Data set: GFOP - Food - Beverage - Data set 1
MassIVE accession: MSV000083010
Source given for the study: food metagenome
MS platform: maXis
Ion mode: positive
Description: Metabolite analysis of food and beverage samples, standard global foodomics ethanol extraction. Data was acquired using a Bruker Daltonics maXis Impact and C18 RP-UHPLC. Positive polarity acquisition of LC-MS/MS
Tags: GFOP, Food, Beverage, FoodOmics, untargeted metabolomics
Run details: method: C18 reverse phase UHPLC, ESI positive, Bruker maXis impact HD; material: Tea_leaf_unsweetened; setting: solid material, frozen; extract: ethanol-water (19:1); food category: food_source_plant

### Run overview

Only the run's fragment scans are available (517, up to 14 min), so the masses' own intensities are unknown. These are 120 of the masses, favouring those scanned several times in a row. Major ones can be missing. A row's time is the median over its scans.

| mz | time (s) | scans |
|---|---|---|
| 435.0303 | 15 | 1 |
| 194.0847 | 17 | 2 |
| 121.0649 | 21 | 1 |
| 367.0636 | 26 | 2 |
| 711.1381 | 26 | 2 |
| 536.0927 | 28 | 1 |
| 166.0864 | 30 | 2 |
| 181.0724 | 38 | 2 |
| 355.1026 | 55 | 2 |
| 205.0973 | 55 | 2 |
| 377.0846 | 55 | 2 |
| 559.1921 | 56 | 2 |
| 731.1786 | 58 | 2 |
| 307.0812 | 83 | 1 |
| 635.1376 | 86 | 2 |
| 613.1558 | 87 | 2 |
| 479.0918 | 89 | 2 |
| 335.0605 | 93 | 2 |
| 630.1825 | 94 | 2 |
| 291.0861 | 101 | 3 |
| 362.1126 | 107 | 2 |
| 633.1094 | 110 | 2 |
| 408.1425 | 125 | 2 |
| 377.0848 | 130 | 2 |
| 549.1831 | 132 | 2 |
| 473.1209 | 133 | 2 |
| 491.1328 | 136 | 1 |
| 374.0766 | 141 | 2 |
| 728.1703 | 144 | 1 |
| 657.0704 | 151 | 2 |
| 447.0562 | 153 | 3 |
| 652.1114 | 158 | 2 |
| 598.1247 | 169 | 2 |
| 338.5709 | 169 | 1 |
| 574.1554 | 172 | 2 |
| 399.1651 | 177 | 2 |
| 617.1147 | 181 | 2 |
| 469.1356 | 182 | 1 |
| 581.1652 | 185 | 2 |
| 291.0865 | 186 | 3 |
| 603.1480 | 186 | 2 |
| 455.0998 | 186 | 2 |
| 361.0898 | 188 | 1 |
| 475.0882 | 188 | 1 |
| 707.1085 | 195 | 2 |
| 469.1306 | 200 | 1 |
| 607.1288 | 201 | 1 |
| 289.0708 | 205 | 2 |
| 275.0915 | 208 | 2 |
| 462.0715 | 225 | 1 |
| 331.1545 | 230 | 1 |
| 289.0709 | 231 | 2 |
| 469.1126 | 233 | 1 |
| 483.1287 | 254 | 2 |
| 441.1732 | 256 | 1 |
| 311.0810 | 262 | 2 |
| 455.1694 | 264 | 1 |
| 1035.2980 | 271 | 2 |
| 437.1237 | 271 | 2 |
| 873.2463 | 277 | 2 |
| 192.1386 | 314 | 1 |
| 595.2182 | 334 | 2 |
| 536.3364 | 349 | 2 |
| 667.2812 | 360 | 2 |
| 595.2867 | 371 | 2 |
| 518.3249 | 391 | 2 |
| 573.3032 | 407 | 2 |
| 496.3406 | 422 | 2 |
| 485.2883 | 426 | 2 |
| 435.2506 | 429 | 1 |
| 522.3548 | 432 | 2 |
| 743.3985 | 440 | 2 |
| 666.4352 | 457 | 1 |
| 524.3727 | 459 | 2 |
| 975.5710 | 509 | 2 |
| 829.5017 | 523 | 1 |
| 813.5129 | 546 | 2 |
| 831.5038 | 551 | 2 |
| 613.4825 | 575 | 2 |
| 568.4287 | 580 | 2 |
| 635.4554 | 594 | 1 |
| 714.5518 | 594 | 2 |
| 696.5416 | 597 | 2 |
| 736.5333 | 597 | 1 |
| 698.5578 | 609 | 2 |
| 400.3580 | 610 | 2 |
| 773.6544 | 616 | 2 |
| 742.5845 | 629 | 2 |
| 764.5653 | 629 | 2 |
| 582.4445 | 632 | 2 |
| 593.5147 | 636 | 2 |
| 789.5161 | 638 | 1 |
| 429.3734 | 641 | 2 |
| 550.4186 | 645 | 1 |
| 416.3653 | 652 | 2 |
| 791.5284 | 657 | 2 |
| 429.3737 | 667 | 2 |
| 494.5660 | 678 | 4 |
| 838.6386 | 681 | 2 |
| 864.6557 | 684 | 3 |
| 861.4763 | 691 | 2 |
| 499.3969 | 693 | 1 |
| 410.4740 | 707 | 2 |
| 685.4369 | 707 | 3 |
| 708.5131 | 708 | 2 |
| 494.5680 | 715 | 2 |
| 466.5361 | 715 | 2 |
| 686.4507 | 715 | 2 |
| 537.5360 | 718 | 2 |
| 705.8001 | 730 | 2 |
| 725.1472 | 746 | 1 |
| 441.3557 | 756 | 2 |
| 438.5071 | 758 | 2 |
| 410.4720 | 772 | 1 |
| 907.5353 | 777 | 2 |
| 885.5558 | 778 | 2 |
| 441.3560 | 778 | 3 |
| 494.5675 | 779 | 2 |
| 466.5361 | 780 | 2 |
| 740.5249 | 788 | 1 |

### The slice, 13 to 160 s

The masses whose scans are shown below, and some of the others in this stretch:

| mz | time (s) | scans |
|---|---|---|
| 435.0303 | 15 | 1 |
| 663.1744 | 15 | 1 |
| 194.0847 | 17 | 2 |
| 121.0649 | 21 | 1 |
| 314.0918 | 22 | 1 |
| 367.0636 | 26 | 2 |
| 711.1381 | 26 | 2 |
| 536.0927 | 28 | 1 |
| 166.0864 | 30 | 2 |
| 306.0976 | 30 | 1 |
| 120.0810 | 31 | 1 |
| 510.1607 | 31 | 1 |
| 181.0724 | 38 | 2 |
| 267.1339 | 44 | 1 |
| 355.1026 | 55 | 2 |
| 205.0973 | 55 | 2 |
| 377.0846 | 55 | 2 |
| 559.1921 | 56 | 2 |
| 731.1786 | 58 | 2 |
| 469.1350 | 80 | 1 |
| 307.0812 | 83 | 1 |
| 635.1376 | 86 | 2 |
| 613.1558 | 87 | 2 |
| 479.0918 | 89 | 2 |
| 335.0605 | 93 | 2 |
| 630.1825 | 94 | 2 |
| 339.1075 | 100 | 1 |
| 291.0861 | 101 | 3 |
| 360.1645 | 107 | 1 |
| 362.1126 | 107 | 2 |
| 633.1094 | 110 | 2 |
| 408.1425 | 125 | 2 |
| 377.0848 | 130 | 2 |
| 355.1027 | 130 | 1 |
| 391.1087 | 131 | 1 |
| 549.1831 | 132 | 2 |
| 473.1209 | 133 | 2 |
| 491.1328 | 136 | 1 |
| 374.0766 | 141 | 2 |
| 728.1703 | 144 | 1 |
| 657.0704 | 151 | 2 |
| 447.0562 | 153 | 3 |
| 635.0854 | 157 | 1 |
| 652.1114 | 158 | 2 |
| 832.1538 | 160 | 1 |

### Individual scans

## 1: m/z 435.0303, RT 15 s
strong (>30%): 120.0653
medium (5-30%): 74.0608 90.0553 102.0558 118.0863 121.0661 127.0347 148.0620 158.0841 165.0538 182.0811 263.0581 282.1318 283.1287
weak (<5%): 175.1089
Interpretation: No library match. Tentative formulas, best first: C11H12N6O11P+ 0.37. By mass alone: 148.0620 C6H6N5+, 120.0653 C4H10NO3+, 118.0863 C5H12NO2+, 102.0558 C4H8NO2+, 90.0553 C3H8NO2+, 74.0608 C3H8NO+.

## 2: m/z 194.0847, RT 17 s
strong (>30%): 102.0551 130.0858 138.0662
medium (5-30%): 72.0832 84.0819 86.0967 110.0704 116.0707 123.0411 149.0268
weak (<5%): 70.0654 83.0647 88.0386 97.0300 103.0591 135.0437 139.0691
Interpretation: Ion formula probably C7H16NO3S+. The call may need more than this one scan.
Assigned peaks:
  149.0268 C5H9O3S+ (loss of C2H7N)
  130.0858 C6H12NO2+ (loss of CH4OS)
  116.0707 C5H10NO2+ (loss of C2H6OS)
  102.0551 C4H8NO2+ (loss of C3H8OS)
  88.0386 C3H6NO2+ (loss of C4H10OS)
  86.0967 C5H12N+ (loss of C2H4O3S)
  84.0819 C5H10N+ (loss of C2H6O3S)
  70.0654 C4H8N+ (loss of C3H8O3S)
Chance of each structure for C7H15NO3S [M+H]+:
  CCNC(CCS(C)=O)C(=O)O (in silico) (0.14)
  none of these (0.86)

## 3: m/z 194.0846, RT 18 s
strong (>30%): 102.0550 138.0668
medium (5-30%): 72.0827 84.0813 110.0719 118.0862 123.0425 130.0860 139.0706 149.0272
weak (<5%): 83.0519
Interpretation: Ion formula C7H16NO3S+; adduct and structure open. This scan alone may not settle the call. Much of the strong signal is not assigned to this ion.

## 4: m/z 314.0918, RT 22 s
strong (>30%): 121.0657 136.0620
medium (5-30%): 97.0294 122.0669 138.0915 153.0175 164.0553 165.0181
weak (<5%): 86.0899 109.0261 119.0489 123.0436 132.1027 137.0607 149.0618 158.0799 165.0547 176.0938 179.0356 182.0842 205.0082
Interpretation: Likely formula C11H15N5O4S ([M+H]+, ion C11H16N5O4S+).
Assigned peaks:
  165.0181 C8H5O4+ (loss of C3H11N5S)
  153.0175 C5H3N3O3+•
  138.0915 C8H12NO+ (loss of C3H4N4O3S)
  137.0607 C8H9O2+ (loss of C3H7N5O2S)
  136.0620 C5H6N5+ (loss of C6H10O4S)
  121.0657 C8H9O+ (loss of C3H7N5O3S)
  97.0294 C5H5O2+
Chance of each structure for C11H15N5O4S [M+H]+:
  5'-Deoxy-5'-(methylsulfinyl)adenosine, C[S+]([O-])CC1OC(n2cnc3c(N)ncnc32)C(O)C1O (0.26)
  none of these (0.74)

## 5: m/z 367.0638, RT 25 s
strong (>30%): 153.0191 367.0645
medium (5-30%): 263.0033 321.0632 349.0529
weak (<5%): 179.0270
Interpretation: [M+Na]+ of C14H16O10; a weak lead is Theogallin, O=C(OC1CC(O)(C(=O)O)CC(O)C1O)c1cc(O)c(O)c(O)c1 or something close to it. Class: Organooxygen compounds.
Assigned peaks:
  367.0645 C14H16NaO10+ (precursor)
  349.0529 C14H14NaO9+ (loss of H2O)
  263.0033 C8H7O10+ (loss of C6H9Na)
  153.0191 C7H5O4+
Chance of each structure for C14H16O10 [M+Na]+:
  Theogallin, O=C(OC1CC(O)(C(=O)O)CC(O)C1O)c1cc(O)c(O)c(O)c1 (0.48)
  4-O-Galloylquinic acid, O=C(OC1C(O)CC(O)(C(=O)O)CC1O)c1cc(O)c(O)c(O)c1 (0.20)
  galloylquinic acid, O=C(c1cc(O)c(O)c(O)c1)C1C(O)C(O)C(O)CC1(O)C(=O)O (0.15)
  O=C(O)C1(O)CC(O)C(O)C(O)(C(=O)c2cc(O)c(O)c(O)c2)C1 (0.05)
  none of these (0.12)

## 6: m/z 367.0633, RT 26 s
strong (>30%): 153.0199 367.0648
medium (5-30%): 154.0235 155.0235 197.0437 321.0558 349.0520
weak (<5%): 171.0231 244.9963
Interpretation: Ion formula C14H16NaO10+; adduct and structure open. This scan alone may not settle the call.

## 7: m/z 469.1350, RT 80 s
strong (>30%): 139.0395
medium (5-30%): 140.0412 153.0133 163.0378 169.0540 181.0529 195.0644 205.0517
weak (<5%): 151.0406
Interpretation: Ion formula C21H25O12+; adduct and structure open. Class: Flavonoids. This scan alone may not settle the call.
Assigned peaks:
  139.0395 C7H7O3+

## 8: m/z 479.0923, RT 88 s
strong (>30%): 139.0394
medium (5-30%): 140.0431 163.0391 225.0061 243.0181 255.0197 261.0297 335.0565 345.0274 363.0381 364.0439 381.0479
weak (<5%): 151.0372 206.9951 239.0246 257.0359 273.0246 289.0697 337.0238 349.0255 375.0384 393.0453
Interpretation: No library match. No formula scored well. By mass alone: 139.0394 C7H7O3+.

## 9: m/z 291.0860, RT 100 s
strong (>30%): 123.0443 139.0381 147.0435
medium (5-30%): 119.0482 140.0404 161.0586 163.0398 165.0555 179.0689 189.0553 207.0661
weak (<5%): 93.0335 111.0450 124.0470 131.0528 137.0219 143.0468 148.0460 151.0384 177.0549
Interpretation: C15H14O6, seen as [M+H]+. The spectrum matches epicatechin, Oc1cc(O)c2c(c1)OC(c1ccc(O)c(O)c1)C(O)C2 (MSI level 2). Alternative with the same formula: 3`,4,4`,5,7-Pentahydroxyflavan (Oc1cc(O)c2c(c1)OC(c1ccc(O)c(O)c1)CC2O).
Assigned peaks:
  207.0661 C11H11O4+ (loss of C4H4O2)
  189.0553 C11H9O3+ (loss of C4H6O3)
  177.0549 C10H9O3+ (loss of C5H6O3)
  165.0555 C9H9O3+ (loss of C6H6O3)
  163.0398 C9H7O3+ (loss of C6H8O3)
  151.0384 C8H7O3+ (loss of C7H8O3)
  147.0435 C9H7O2+ (loss of C6H8O4)
  123.0443 C7H7O2+ (loss of C8H8O4)
  111.0450 C6H7O2+ (loss of C9H8O4)

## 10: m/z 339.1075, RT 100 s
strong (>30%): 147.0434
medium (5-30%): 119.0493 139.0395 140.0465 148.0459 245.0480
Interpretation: Ion formula probably C16H19O8+. Another ion of the same compound would help confirm this.
Assigned peaks:
  147.0434 C9H7O2+ (loss of C7H12O6)
  139.0395 C7H7O3+
  119.0493 C8H7O+

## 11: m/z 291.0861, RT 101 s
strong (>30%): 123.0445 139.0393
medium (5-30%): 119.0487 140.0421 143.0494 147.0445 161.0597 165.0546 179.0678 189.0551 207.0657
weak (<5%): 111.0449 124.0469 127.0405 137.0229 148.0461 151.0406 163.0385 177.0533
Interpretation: [M+H]+ of epicatechin (C15H14O6); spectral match. C1(O)Cc2c(O)cc(O)cc2OC1c1ccc(O)c(O)c1 The spectrum does not separate it from 3`,4,4`,5,7-Pentahydroxyflavan (Oc1cc(O)c2c(c1)OC(c1ccc(O)c(O)c1)CC2O).
Assigned peaks:
  207.0657 C11H11O4+ (loss of C4H4O2)
  189.0551 C11H9O3+ (loss of C4H6O3)
  165.0546 C9H9O3+ (loss of C6H6O3)
  163.0385 C9H7O3+ (loss of C6H8O3)
  161.0597 C10H9O2+ (loss of C5H6O4)
  147.0445 C9H7O2+ (loss of C6H8O4)
  143.0494 C10H7O+ (loss of C5H8O5)
  139.0393 C7H7O3+ (loss of C8H8O3)
  137.0229 C7H5O3+ (loss of C8H10O3)
  123.0445 C7H7O2+ (loss of C8H8O4)
  119.0487 C8H7O+ (loss of C7H8O5)
  111.0449 C6H7O2+ (loss of C9H8O4)

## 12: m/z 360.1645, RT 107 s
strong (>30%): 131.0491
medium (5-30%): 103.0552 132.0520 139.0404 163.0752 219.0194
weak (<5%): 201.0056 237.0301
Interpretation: [M+NH4]+ of C16H22O8; probably coniferin, COc1cc(C=CCO)ccc1OC1OC(CO)C(O)C(O)C1O or a near isomer.
Assigned peaks:
  163.0752 C10H11O2+ (loss of C6H15NO6)
  131.0491 C9H7O+
  103.0552 C8H7+
Chance of each structure for C16H22O8 [M+NH4]+:
  coniferin, COc1cc(C=CCO)ccc1OC1OC(CO)C(O)C(O)C1O (0.39)
  COc1cc(C=CCOC2OC(CO)C(O)C(O)C2O)ccc1O (0.08)
  none of these (0.53)

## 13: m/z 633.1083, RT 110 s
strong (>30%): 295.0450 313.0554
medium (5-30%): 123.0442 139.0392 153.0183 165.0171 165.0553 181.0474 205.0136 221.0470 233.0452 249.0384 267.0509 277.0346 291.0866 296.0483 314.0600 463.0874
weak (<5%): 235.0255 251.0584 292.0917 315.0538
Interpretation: Likely formula C28H24O17 ([M+H]+, ion C28H25O17+).
Assigned peaks:
  463.0874 C21H19O12+ (loss of C7H6O5)
  313.0554 C13H13O9+
  295.0450 C13H11O8+
  291.0866 C15H15O6+
  277.0346 C13H9O7+
  267.0509 C12H11O7+
  233.0452 C12H9O5+
  165.0553 C9H9O3+
  153.0183 C7H5O4+
  139.0392 C7H7O3+
  123.0442 C7H7O2+
Chance of each structure for C28H24O17 [M+H]+:
  O=C(OC1Cc2c(O)cc3c(c2OC1c1cc(O)c(O)c(O)c1)C1(O)C(=O)OC(C(O)CO)C1(O)O3)c1cc(O)c(O)c(O)c1 (0.37)
  O=C1OC(C(O)COc2c(O)cc(O)c3c2OC(c2cc(O)c(O)c(O)c2)C(OC(=O)c2cc(O)c(O)c(O)c2)C3)C(O)=C1O (0.03)
  none of these (0.60)

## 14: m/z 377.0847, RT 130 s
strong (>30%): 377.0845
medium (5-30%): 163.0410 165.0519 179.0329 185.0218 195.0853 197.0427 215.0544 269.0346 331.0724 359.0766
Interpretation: Ion formula C16H18NaO9+; adduct and structure open. This scan alone may not settle the call.

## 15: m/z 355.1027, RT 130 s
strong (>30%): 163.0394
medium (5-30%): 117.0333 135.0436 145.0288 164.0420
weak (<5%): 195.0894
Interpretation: Chlorogenic Acid, C16H18O9, [M+H]+, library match (level 2). SMILES O=C(O)C1(O)CC(O)C(O)C(OC(=O)C=Cc2ccc(O)c(O)c2)C1 The isomer Cryptochlorogenic acid (O=C(C=Cc1ccc(O)c(O)c1)OC1C(O)CC(O)(C(=O)O)CC1O) fits about as well.
Assigned peaks:
  163.0394 C9H7O3+ (loss of C7H12O6)
  145.0288 C9H5O2+
  135.0436 C8H7O2+
  117.0333 C8H5O+

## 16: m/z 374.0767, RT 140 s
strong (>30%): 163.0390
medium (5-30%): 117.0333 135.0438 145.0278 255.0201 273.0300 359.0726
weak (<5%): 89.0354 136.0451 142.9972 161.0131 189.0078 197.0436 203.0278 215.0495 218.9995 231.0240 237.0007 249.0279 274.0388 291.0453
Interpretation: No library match. No formula scored well.

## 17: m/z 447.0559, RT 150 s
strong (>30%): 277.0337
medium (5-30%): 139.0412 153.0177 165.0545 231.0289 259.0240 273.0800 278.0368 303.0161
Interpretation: Ion formula C20H15O12+; adduct and structure open. Class: Tannins.
Assigned peaks:
  277.0337 C13H9O7+ (loss of C7H6O5)
  259.0240 C13H7O6+ (loss of C7H8O6)
  231.0289 C12H7O5+
  165.0545 C9H9O3+
  153.0177 C7H5O4+

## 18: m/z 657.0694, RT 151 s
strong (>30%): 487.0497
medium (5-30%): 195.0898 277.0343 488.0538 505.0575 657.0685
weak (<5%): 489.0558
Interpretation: Likely formula C27H22O18 ([M+Na]+, ion C27H22NaO18+).
Assigned peaks:
  657.0685 C27H22NaO18+ (precursor)
  277.0343 C13H9O7+
Chance of each structure for C27H22O18 [M+Na]+:
  Corilagin, O=C(OC1OC2COC(=O)c3cc(O)c(O)c(O)c3-c3c(cc(O)c(O)c3O)C(=O)OC(C2O)C1O)c1cc(O)c(O)c(O)c1 (0.11)
  O=C(OC(C(=O)CO)C1OC(=O)c2cc(O)c(O)c(O)c2-c2c(cc(O)c(O)c2O)C(=O)OCC1O)c1cc(O)c(O)c(O)c1 (0.08)
  sanguiin h4, O=C(OC1OC(CO)C(O)C2OC(=O)c3cc(O)c(O)c(O)c3-c3c(cc(O)c(O)c3O)C(=O)OC12)c1cc(O)c(O)c(O)c1 (0.06)
  Strictinin, O=C(OC1OC2COC(=O)c3cc(O)c(O)c(O)c3-c3c(cc(O)c(O)c3O)C(=O)OC2C(O)C1O)c1cc(O)c(O)c(O)c1 (0.04)
  Phyllanemblinin B, O=C(OC1OC(CO)C2OC(=O)c3cc(O)c(O)c(O)c3-c3c(cc(O)c(O)c3O)C(=O)OC1C2O)c1cc(O)c(O)c(O)c1 (0.04)
  none of these (0.67)

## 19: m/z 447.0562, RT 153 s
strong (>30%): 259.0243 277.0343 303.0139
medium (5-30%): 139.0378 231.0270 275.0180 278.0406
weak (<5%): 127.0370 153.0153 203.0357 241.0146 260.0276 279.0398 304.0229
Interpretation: Ion formula C20H15O12+; adduct and structure open.
Assigned peaks:
  277.0343 C13H9O7+ (loss of C7H6O5)
  275.0180 C13H7O7+ (loss of C7H8O5)
  259.0243 C13H7O6+ (loss of C7H8O6)

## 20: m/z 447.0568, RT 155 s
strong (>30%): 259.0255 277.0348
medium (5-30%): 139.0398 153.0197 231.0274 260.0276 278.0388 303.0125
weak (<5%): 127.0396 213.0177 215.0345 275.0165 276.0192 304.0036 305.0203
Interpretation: Ion formula C20H15O12+; adduct and structure open. This scan alone may not settle the call.
Assigned peaks:
  277.0348 C13H9O7+ (loss of C7H6O5)
  215.0345 C12H7O4+
  139.0398 C7H7O3+

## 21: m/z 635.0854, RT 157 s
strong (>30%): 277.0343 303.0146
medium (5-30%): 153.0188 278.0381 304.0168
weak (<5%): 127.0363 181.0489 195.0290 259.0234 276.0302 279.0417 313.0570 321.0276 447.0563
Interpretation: Likely formula C27H22O18 ([M+H]+, ion C27H23O18+). Class: Tannins.
Assigned peaks:
  447.0563 C20H15O12+ (loss of C7H8O6)
  277.0343 C13H9O7+
  153.0188 C7H5O4+

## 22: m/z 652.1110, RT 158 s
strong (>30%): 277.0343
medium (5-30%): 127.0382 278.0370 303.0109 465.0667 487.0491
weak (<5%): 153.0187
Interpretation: Appears at about the same time as scan 21, and together they fit one molecule, C27H22O18, as [M+H]+ there and [M+NH4]+ here. [M+NH4]+ of C27H22O18: Corilagin, O=C(OC1OC2COC(=O)c3cc(O)c(O)c(O)c3-c3c(cc(O)c(O)c3O)C(=O)OC(C2O)C1O)c1cc(O)c(O)c(O)c1, or an isomer much like it.
Assigned peaks:
  465.0667 C20H17O13+ (loss of C7H9NO5)
  277.0343 C13H9O7+
  153.0187 C7H5O4+
Chance of each structure for C27H22O18 [M+NH4]+:
  Corilagin, O=C(OC1OC2COC(=O)c3cc(O)c(O)c(O)c3-c3c(cc(O)c(O)c3O)C(=O)OC(C2O)C1O)c1cc(O)c(O)c(O)c1 (0.17)
  Strictinin, O=C(OC1OC2COC(=O)c3cc(O)c(O)c(O)c3-c3c(cc(O)c(O)c3O)C(=O)OC2C(O)C1O)c1cc(O)c(O)c(O)c1 (0.07)
  sanguiin h4, O=C(OC1OC(CO)C(O)C2OC(=O)c3cc(O)c(O)c(O)c3-c3c(cc(O)c(O)c3O)C(=O)OC12)c1cc(O)c(O)c(O)c1 (0.05)
  Hippomannin A, O=CC(OC(=O)c1cc(O)c(O)c(O)c1)C(O)C1OC(=O)c2cc(O)c(O)c(O)c2-c2c(cc(O)c(O)c2O)C(=O)OCC1O (0.05)
  O=C(OC(C(=O)CO)C1OC(=O)c2cc(O)c(O)c(O)c2-c2c(cc(O)c(O)c2O)C(=O)OCC1O)c1cc(O)c(O)c(O)c1 (0.04)
  none of these (0.62)

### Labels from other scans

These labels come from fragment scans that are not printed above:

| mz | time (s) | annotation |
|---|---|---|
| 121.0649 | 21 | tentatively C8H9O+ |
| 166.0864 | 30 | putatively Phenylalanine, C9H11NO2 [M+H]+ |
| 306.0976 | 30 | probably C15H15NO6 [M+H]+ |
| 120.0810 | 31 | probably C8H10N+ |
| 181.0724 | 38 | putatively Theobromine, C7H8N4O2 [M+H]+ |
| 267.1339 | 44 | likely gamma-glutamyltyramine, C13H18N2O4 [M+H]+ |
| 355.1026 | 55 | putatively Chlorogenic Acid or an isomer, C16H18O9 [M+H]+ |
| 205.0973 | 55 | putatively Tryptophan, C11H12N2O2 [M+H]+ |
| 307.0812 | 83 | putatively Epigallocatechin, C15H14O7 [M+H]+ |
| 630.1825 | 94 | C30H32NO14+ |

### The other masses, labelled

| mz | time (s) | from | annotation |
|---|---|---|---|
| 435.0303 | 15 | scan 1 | unknown |
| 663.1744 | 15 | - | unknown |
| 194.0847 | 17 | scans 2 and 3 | tentatively C7H16NO3S+ |
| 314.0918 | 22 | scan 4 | probably C11H15N5O4S [M+H]+ |
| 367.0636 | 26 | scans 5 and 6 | tentatively Theogallin or an isomer, C14H16O10 [M+Na]+ |
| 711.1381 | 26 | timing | probably [2M+Na]+ of the molecule that gives 367.0636 (tentatively Theogallin or an isomer) |
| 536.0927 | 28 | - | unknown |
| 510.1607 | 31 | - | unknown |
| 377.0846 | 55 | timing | probably [M+Na]+ of the molecule that gives 355.1026 (putatively Chlorogenic Acid or an isomer) |
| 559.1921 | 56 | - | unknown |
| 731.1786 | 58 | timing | probably [2M+Na]+ of the molecule that gives 355.1026 (putatively Chlorogenic Acid or an isomer) |
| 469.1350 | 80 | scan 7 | probably C21H25O12+ |
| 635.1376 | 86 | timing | probably [2M+Na]+ of the molecule that gives 307.0812 (putatively Epigallocatechin) |
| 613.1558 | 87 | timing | probably [2M+H]+ of the molecule that gives 307.0812 (putatively Epigallocatechin) |
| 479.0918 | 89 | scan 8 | unknown |
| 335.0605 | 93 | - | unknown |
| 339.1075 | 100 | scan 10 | tentatively C16H19O8+ |
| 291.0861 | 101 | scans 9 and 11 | putatively epicatechin or an isomer, C15H14O6 [M+H]+ |
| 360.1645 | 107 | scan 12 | likely coniferin or an isomer, C16H22O8 [M+NH4]+ |
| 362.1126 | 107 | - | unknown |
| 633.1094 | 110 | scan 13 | probably C28H24O17 [M+H]+ |
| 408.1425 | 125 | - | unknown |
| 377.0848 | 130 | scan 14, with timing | probably [M+Na]+ of the molecule that gives 355.1027 (putatively Chlorogenic Acid or an isomer) |
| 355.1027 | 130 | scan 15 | putatively Chlorogenic Acid or an isomer, C16H18O9 [M+H]+ |
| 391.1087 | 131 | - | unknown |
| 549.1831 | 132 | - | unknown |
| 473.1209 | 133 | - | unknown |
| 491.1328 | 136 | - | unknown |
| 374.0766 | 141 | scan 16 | unknown |
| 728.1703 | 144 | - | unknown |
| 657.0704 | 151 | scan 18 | probably C27H22O18 [M+Na]+ |
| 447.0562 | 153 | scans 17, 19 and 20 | C20H15O12+ |
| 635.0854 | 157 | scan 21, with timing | probably [M+H]+ of the molecule that gives 652.1114 (Corilagin or an isomer) |
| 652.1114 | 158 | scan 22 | Corilagin or an isomer, C27H22O18 [M+NH4]+ |
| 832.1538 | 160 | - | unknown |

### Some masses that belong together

- At 26 s, 2 masses probably come from one molecule, tentatively Theogallin or an isomer (C14H16O10): 367.0636 [M+Na]+ and 711.1381 [2M+Na]+.
- At 55 s, 3 masses probably come from one molecule, putatively Chlorogenic Acid or an isomer (C16H18O9): 355.1026 [M+H]+, 377.0846 [M+Na]+ and 731.1786 [2M+Na]+.
- At 83 s, 3 masses probably come from one molecule, putatively Epigallocatechin (C15H14O7): 307.0812 [M+H]+, 613.1558 [2M+H]+ and 635.1376 [2M+Na]+.
- At 130 s, 2 masses probably come from one molecule, putatively Chlorogenic Acid or an isomer (C16H18O9): 355.1027 [M+H]+ and 377.0848 [M+Na]+.
- At 158 s, 2 masses probably come from one molecule, Corilagin or an isomer (C27H22O18): 652.1114 [M+NH4]+ and 635.0854 [M+H]+.